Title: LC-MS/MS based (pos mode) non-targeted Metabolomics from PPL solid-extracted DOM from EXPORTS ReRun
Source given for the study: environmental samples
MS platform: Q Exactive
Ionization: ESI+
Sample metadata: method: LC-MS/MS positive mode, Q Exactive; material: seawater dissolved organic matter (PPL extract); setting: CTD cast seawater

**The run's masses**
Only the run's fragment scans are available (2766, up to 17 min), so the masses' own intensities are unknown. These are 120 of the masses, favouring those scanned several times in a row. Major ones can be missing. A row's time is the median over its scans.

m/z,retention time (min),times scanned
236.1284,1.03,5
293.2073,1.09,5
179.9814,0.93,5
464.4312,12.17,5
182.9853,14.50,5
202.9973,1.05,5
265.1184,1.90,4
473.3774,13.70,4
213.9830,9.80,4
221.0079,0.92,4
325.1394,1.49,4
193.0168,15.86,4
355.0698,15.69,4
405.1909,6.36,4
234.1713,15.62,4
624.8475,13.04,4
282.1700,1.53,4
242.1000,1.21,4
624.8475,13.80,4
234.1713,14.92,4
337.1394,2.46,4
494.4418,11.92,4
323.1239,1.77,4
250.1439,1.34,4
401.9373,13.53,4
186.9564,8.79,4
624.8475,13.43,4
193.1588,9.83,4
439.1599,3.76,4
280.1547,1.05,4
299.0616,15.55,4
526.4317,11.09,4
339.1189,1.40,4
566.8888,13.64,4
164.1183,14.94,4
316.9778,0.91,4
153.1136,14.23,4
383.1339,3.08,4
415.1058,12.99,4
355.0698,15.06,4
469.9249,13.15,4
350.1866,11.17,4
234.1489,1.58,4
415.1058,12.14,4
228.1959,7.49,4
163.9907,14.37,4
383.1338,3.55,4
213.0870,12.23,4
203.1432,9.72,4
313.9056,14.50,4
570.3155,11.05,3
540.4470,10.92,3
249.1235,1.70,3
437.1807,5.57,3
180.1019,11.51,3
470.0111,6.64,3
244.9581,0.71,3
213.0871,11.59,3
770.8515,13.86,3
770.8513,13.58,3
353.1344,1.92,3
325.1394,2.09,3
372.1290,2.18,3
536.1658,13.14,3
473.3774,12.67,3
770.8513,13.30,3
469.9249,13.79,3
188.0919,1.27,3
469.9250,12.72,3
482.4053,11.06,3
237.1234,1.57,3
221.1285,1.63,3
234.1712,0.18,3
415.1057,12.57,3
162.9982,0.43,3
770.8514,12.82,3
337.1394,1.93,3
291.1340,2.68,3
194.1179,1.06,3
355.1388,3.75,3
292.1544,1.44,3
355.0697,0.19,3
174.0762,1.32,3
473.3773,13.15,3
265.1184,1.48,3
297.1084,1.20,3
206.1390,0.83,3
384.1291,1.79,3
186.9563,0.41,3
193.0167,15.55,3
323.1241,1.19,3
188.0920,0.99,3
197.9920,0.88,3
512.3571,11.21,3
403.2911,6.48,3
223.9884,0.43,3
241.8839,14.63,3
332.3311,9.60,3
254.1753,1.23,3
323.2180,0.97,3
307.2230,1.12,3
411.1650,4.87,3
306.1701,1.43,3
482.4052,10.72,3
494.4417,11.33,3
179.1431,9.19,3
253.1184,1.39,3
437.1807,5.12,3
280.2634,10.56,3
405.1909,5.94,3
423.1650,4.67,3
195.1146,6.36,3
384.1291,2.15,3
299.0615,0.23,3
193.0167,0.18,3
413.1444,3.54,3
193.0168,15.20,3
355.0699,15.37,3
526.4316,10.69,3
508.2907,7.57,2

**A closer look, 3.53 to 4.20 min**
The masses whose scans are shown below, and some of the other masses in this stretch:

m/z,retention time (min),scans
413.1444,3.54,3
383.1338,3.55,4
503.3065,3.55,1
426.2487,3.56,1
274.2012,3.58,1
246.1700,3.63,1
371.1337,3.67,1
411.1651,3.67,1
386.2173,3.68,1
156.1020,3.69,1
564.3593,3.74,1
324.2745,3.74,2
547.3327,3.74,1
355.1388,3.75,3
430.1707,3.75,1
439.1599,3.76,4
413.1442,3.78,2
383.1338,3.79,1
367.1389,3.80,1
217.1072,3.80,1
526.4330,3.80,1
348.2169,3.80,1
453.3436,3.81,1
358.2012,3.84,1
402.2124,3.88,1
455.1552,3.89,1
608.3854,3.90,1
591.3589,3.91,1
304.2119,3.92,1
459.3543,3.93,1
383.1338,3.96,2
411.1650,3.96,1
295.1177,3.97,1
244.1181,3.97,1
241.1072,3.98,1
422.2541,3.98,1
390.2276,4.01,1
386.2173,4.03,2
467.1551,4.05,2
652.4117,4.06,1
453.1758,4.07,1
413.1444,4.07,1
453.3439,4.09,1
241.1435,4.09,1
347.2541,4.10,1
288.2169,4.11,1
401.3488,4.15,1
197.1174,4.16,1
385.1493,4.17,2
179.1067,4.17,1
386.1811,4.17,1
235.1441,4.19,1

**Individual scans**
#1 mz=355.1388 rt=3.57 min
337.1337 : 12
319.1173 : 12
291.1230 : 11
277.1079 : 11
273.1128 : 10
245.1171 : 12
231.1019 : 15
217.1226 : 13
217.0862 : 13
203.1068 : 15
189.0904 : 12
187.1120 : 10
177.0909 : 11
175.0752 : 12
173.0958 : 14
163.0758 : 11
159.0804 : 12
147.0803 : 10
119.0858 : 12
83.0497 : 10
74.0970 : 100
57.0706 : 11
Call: Ion C17H23O8+, likely [M+H]+ of C17H22O8; structure open. Estimated probability 0.95.
Fragment ions:
  57.0706 C4H9+
  83.0497 C5H7O+
  119.0858 C9H11+
  147.0803 C10H11O+
  159.0804 C11H11O+
  163.0758 C10H11O2+
  173.0958 C12H13O+
  175.0752 C11H11O2+
  177.0909 C11H13O2+
  187.1120 C13H15O+
  203.1068 C13H15O2+
  217.0862 C13H13O3+
  217.1226 C14H17O2+
  231.1019 C14H15O3+
  245.1171 C15H17O3+
  273.1128 C16H17O4+
  277.1079 C15H17O5+ loss of C2H6O3
  291.1230 C16H19O5+ loss of CH2O2 + H2O

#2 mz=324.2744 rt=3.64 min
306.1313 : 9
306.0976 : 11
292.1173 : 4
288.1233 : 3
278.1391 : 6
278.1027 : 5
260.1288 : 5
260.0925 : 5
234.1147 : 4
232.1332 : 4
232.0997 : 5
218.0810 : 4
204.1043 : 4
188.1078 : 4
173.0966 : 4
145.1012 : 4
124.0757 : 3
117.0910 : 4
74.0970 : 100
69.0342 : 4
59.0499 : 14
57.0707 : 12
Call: Ion formula probably C16H38NO5+. Estimated probability 0.57.
Fragment ions:
  57.0707 C4H9+
  59.0499 C3H7O+

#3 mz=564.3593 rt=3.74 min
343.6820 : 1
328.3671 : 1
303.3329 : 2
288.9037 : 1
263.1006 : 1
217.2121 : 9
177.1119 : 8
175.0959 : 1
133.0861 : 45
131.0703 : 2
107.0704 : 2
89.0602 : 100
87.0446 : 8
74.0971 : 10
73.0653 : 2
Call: The ion is C24H54NO13+. Estimated probability 1.00.
Fragment ions:
  87.0446 C4H7O2+
  89.0602 C4H9O2+
  133.0861 C6H13O3+
  177.1119 C8H17O4+

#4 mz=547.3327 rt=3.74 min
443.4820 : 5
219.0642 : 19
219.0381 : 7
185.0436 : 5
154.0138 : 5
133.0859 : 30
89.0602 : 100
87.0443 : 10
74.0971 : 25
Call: [M+H]+ of C24H50O13, probably dodecaethylene glycol, OCCOCCOCCOCCOCCOCCOCCOCCOCCOCCOCCOCCO. Estimated probability 0.80.
Fragment ions:
  87.0443 C4H7O2+
  89.0602 C4H9O2+ from *CCOCCO
  133.0859 C6H13O3+ from *CCOCCOCCO
Possible structures for C24H50O13 [M+H]+ (probability):
  dodecaethylene glycol, OCCOCCOCCOCCOCCOCCOCCOCCOCCOCCOCCOCCO (80%)
  not listed (20%)

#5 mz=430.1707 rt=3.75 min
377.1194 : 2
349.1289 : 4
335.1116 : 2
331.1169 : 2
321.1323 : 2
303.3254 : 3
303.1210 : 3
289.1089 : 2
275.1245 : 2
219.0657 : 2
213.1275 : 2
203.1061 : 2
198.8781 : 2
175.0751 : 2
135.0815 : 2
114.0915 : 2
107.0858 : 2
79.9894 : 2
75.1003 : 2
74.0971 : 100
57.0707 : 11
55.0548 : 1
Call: Ion formula probably C19H28NO10+. Estimated probability 0.50.
Fragment ions:
  57.0707 C4H9+

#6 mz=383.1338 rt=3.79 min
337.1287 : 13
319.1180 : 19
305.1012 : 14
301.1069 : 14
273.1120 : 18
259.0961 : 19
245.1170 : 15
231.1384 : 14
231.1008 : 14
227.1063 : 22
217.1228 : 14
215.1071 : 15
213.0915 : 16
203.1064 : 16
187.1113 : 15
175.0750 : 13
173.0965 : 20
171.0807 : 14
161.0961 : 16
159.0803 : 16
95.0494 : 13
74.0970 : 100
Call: Ion C18H23O9+, likely [M+H]+ of C18H22O9; structure open. Estimated probability 0.93.
Fragment ions:
  95.0494 C6H7O+
  159.0803 C11H11O+
  161.0961 C11H13O+
  171.0807 C12H11O+
  173.0965 C12H13O+
  175.0750 C11H11O2+
  203.1064 C13H15O2+
  213.0915 C14H13O2+
  215.1071 C14H15O2+
  217.1228 C14H17O2+
  227.1063 C15H15O2+
  231.1384 C15H19O2+
  245.1170 C15H17O3+
  273.1120 C16H17O4+
  301.1069 C17H17O5+
  319.1180 C17H19O6+ loss of CH2O2 + H2O
  337.1287 C17H21O7+ loss of CH2O2

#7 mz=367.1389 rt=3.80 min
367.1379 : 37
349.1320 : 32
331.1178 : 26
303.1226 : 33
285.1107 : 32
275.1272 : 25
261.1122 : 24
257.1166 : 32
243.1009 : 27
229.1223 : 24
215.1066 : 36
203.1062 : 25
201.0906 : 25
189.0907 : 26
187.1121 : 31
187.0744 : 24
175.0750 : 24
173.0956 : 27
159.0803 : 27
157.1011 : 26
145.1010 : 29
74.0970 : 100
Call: The ion is C18H23O8+. This ion alone may not settle the call. Estimated probability 0.96.
Fragment ions:
  145.1010 C11H13+
  157.1011 C12H13+
  159.0803 C11H11O+
  173.0956 C12H13O+
  175.0750 C11H11O2+
  187.1121 C13H15O+
  189.0907 C12H13O2+
  215.1066 C14H15O2+
  229.1223 C15H17O2+
  261.1122 C15H17O4+
  303.1226 C17H19O5+ loss of CH2O2 + H2O
  331.1178 C18H19O6+ loss of 2 H2O
  367.1379 C18H23O8+ (precursor)

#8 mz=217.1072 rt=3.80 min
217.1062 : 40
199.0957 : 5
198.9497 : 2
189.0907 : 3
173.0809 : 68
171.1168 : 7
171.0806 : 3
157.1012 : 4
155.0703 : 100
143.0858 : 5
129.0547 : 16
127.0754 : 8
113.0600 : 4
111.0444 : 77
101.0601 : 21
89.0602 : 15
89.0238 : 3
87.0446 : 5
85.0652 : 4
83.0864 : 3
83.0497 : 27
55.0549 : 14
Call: [M+H]+ of C10H16O5; best candidate, uncertain: Lactone G (AA-DEG), O=C1CCCCC(=O)OCCOCCO1. Estimated probability 0.52.
Fragment ions:
  55.0549 C4H7+
  83.0497 C5H7O+
  85.0652 C5H9O+
  87.0446 C4H7O2+
  89.0602 C4H9O2+
  101.0601 C5H9O2+
  111.0444 C6H7O2+
  113.0600 C6H9O2+
  127.0754 C7H11O2+ loss of C3H6O3
  129.0547 C6H9O3+ loss of C4H8O2
  155.0703 C8H11O3+ loss of C2H6O2
  173.0809 C8H13O4+ loss of C2H4O
  217.1062 C10H17O5+ (precursor)
Possible structures for C10H16O5 [M+H]+ (probability):
  Lactone G (AA-DEG), O=C1CCCCC(=O)OCCOCCO1 (52%)
  not listed (48%)

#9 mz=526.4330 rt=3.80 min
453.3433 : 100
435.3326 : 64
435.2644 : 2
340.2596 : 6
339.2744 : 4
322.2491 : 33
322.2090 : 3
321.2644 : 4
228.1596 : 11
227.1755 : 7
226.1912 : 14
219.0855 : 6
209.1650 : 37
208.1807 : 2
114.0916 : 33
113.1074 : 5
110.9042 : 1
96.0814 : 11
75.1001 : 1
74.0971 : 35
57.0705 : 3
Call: Small ions: 114.0916 C6H12NO+, 113.1074 C6H13N2+, 96.0814 C6H10N+, 74.0971 C4H12N+. Formula: undetermined. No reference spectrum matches.

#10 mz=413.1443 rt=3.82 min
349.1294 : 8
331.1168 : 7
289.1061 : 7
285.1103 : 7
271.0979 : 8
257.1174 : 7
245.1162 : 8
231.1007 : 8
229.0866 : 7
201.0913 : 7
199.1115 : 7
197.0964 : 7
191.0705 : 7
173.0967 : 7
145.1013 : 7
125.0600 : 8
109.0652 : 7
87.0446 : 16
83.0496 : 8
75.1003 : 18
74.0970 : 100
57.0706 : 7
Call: The ion is C19H25O10+. This scan alone may not settle the call. Some main peaks are unassigned, so the spectrum may be mixed.

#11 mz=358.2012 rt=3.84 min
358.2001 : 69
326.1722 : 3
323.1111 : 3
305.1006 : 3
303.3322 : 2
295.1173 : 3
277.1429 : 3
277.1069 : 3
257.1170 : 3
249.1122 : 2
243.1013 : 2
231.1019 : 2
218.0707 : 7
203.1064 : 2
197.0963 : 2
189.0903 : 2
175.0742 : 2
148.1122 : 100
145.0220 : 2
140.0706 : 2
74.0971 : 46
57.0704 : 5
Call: Ranked ion formulas (unconfirmed): C21H28NO4+ 0.88. If C21H28NO4+: peaks explained: 148.1122 C10H14N+, 74.0971 C4H12N+, 57.0704 C4H9+. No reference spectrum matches.

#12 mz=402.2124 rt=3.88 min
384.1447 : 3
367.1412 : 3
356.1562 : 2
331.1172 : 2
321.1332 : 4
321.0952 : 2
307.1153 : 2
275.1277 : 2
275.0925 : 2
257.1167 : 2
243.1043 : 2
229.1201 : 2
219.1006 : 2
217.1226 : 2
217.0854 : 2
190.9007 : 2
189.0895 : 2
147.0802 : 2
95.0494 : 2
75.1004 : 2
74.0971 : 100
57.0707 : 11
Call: Small ions: 74.0971 C4H12N+. Ranked ion formulas (unconfirmed): C19H32NO8+ 0.38. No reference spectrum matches.

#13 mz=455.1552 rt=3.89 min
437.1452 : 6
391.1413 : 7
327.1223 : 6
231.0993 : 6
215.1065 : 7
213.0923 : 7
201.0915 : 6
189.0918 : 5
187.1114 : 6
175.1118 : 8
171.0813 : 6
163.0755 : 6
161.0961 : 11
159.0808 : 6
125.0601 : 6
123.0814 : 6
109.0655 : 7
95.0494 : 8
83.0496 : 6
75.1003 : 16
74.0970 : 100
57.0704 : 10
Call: Ion formula probably C21H27O11+. Some main peaks are unassigned, so the spectrum may be mixed.

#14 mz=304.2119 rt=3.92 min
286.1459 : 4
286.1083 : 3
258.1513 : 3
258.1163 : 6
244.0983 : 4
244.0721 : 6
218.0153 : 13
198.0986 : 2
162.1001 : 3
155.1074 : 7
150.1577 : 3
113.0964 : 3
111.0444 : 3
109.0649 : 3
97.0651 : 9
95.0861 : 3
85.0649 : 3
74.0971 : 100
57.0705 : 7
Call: Ranked ion formulas (unconfirmed): C15H30NO5+ 0.73. If C15H30NO5+: assigned ions: 155.1074 C9H15O2+, 97.0651 C6H9O+, 74.0971 C4H12N+, 57.0705 C4H9+. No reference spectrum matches.

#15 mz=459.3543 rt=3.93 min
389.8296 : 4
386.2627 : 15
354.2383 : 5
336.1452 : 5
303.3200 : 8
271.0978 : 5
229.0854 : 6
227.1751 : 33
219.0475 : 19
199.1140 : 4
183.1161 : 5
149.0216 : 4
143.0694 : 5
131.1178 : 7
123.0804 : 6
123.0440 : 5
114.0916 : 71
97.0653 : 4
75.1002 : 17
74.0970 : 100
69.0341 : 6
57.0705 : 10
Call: Small ions: 123.0804 C8H11O+, 114.0916 C6H12NO+, 74.0970 C4H12N+, 69.0341 C4H5O+, 57.0705 C4H9+. Formula: undetermined. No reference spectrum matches.

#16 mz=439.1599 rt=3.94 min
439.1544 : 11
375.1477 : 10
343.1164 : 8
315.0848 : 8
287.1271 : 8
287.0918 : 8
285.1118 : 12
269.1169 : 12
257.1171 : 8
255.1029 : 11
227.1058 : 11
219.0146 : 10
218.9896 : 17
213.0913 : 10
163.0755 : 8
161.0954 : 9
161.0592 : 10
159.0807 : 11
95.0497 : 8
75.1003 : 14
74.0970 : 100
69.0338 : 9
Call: Ion formula probably C21H27O10+. This scan alone may not settle the call. Some main peaks are unassigned, so the spectrum may be mixed.

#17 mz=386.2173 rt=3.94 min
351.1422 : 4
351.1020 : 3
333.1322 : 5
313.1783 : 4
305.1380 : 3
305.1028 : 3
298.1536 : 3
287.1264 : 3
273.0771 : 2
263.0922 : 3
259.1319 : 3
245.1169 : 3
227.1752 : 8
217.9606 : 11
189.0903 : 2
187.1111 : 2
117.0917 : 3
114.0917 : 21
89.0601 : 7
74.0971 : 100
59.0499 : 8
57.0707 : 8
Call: Ion formula probably C19H32NO7+. This ion alone may not settle the call. Estimated probability 0.76.
Fragment ions:
  57.0707 C4H9+
  59.0499 C3H7O+
  74.0971 C4H12N+
  89.0601 C4H9O2+
  114.0917 C6H12NO+

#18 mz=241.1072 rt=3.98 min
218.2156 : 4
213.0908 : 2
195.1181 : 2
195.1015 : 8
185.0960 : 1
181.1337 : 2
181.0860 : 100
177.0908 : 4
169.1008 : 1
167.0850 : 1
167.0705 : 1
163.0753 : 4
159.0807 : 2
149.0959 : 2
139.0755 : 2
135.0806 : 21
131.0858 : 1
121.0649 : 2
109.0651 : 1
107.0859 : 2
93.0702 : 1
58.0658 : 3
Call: Ion C12H17O5+, likely [M+H]+ of C12H16O5; structure open. Estimated probability 0.90.
Fragment ions:
  135.0806 C9H11O+
  163.0753 C10H11O2+ loss of C2H6O3
  181.0860 C10H13O3+ loss of C2H4O2
  195.1015 C11H15O3+ loss of CH2O2

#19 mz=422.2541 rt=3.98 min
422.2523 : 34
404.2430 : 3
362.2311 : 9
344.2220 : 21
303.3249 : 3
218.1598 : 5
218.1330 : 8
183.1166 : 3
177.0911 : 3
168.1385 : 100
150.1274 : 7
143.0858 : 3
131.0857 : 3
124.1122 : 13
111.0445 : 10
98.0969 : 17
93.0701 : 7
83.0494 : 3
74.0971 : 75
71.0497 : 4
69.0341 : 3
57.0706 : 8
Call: The ion is C23H36NO6+. Estimated probability 0.97.
Fragment ions:
  57.0706 C4H9+
  74.0971 C4H12N+
  93.0701 C7H9+
  98.0969 C6H12N+
  111.0445 C6H7O2+
  124.1122 C8H14N+
  150.1274 C10H16N+
  168.1385 C10H18NO+
  344.2220 C21H30NO3+ loss of C2H6O3
  422.2523 C23H36NO6+ (precursor)

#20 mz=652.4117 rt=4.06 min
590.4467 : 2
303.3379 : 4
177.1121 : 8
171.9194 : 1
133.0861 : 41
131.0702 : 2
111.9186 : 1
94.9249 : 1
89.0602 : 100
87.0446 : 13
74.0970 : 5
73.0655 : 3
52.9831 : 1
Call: Ion formula probably C28H62NO15+. Estimated probability 0.90. Likely class: Organooxygen compounds.
Fragment ions:
  87.0446 C4H7O2+
  89.0602 C4H9O2+
  133.0861 C6H13O3+
  177.1121 C8H17O4+

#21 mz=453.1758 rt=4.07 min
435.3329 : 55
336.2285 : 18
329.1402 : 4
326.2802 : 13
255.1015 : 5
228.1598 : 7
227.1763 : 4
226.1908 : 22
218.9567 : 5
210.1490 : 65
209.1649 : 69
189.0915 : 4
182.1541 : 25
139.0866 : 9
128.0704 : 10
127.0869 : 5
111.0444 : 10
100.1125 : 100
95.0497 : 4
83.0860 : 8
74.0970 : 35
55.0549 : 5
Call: Small ions: 139.0866 C7H11N2O+, 127.0869 C6H11N2O+, 111.0444 C6H7O2+, 100.1125 C6H14N+, 83.0860 C6H11+, 74.0970 C4H12N+. Formula: undetermined. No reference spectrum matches.

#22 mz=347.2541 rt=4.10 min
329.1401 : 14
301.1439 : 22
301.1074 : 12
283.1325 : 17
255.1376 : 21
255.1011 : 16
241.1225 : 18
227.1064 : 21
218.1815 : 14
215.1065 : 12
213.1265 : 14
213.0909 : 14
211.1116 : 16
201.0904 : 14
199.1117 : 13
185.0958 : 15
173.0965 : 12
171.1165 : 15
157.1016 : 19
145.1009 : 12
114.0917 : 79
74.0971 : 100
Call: Ion C17H35N2O5+, likely [M+NH4]+ of C17H31NO5; structure open. This scan alone may not settle the call. Estimated probability 0.81.
Fragment ions:
  74.0971 C4H12N+
  114.0917 C6H12NO+
  145.1009 C11H13+
  157.1016 C12H13+
  171.1165 C13H15+
  173.0965 C12H13O+
  185.0958 C13H13O+

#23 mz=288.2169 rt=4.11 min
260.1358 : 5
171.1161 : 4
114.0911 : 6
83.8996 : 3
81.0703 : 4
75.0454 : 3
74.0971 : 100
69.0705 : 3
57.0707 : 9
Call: Ion formula probably C15H30NO4+. Estimated probability 0.68.
Fragment ions:
  57.0707 C4H9+
  74.0971 C4H12N+
  114.0911 C6H12NO+

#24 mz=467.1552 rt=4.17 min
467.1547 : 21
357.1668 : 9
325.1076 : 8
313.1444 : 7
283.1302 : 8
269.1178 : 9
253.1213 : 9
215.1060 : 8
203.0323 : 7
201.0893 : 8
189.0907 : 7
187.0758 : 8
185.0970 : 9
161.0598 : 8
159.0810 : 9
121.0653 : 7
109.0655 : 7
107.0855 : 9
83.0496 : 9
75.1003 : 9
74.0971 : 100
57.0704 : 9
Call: Small ions: 121.0653 C8H9O+, 109.0655 C7H9O+, 107.0855 C8H11+, 83.0496 C5H7O+, 74.0971 C4H12N+, 57.0704 C4H9+. Formula: undetermined. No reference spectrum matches.

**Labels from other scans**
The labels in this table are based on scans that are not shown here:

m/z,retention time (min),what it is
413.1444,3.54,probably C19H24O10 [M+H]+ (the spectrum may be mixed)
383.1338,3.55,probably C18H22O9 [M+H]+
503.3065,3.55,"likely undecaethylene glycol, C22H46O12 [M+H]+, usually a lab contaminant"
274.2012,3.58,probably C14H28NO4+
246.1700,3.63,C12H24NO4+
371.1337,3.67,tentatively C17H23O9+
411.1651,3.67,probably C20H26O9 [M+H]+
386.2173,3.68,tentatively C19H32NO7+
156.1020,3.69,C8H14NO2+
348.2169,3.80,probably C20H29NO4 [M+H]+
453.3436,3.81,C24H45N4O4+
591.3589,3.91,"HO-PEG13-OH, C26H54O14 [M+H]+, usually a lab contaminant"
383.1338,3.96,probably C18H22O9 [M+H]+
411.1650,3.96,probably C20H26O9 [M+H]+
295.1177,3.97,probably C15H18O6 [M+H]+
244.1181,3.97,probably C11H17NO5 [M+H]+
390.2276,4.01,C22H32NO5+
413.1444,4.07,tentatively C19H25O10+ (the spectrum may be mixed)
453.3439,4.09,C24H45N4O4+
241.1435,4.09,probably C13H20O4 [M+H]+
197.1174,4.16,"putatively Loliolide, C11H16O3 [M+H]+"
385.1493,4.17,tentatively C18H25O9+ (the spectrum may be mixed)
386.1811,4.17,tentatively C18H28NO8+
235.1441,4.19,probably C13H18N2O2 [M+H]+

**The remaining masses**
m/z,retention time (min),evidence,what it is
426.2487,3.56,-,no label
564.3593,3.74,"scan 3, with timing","probably [M+NH4]+ of the molecule that gives 547.3327 (likely dodecaethylene glycol), usually a lab contaminant"
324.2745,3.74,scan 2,tentatively C16H38NO5+
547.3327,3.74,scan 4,"likely dodecaethylene glycol, C24H50O13 [M+H]+, usually a lab contaminant"
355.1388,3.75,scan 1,probably C17H22O8 [M+H]+
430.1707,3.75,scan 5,tentatively C19H28NO10+
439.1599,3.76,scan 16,tentatively C21H27O10+ (the spectrum may be mixed)
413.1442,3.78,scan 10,probably C19H25O10+ (the spectrum may be mixed)
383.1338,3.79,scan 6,probably C18H22O9 [M+H]+
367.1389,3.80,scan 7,probably C18H23O8+
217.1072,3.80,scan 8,"tentatively Lactone G (AA-DEG), C10H16O5 [M+H]+, usually a lab contaminant"
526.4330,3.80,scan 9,no label
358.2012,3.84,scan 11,no label
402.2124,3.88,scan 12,no label
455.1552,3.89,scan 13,tentatively C21H27O11+ (the spectrum may be mixed)
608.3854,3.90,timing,"probably [M+NH4]+ of the molecule that gives 591.3589 (HO-PEG13-OH), usually a lab contaminant"
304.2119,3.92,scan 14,no label
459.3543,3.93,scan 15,no label
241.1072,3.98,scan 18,probably C12H16O5 [M+H]+
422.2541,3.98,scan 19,C23H36NO6+
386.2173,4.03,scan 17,tentatively C19H32NO7+
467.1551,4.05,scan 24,no label
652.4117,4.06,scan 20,"tentatively C28H62NO15+, in a PEG-type series, so probably a contaminant"
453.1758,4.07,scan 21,no label
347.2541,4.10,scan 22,probably C17H31NO5 [M+NH4]+
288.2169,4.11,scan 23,tentatively C15H30NO4+
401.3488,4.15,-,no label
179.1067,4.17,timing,probably [M+H-H2O]+ of the molecule that gives 197.1174 (putatively Loliolide)

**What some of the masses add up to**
- At 3.74 min, 2 masses probably come from one molecule, likely dodecaethylene glycol (C24H50O13), usually a lab contaminant: 547.3327 [M+H]+ and 564.3593 [M+NH4]+.
- At 3.91 min, 2 masses probably come from one molecule, HO-PEG13-OH (C26H54O14), usually a lab contaminant: 591.3589 [M+H]+ and 608.3854 [M+NH4]+.
- At 4.16 min, 2 masses probably come from one molecule, putatively Loliolide (C11H16O3): 197.1174 [M+H]+ and 179.1067 [M+H-H2O]+.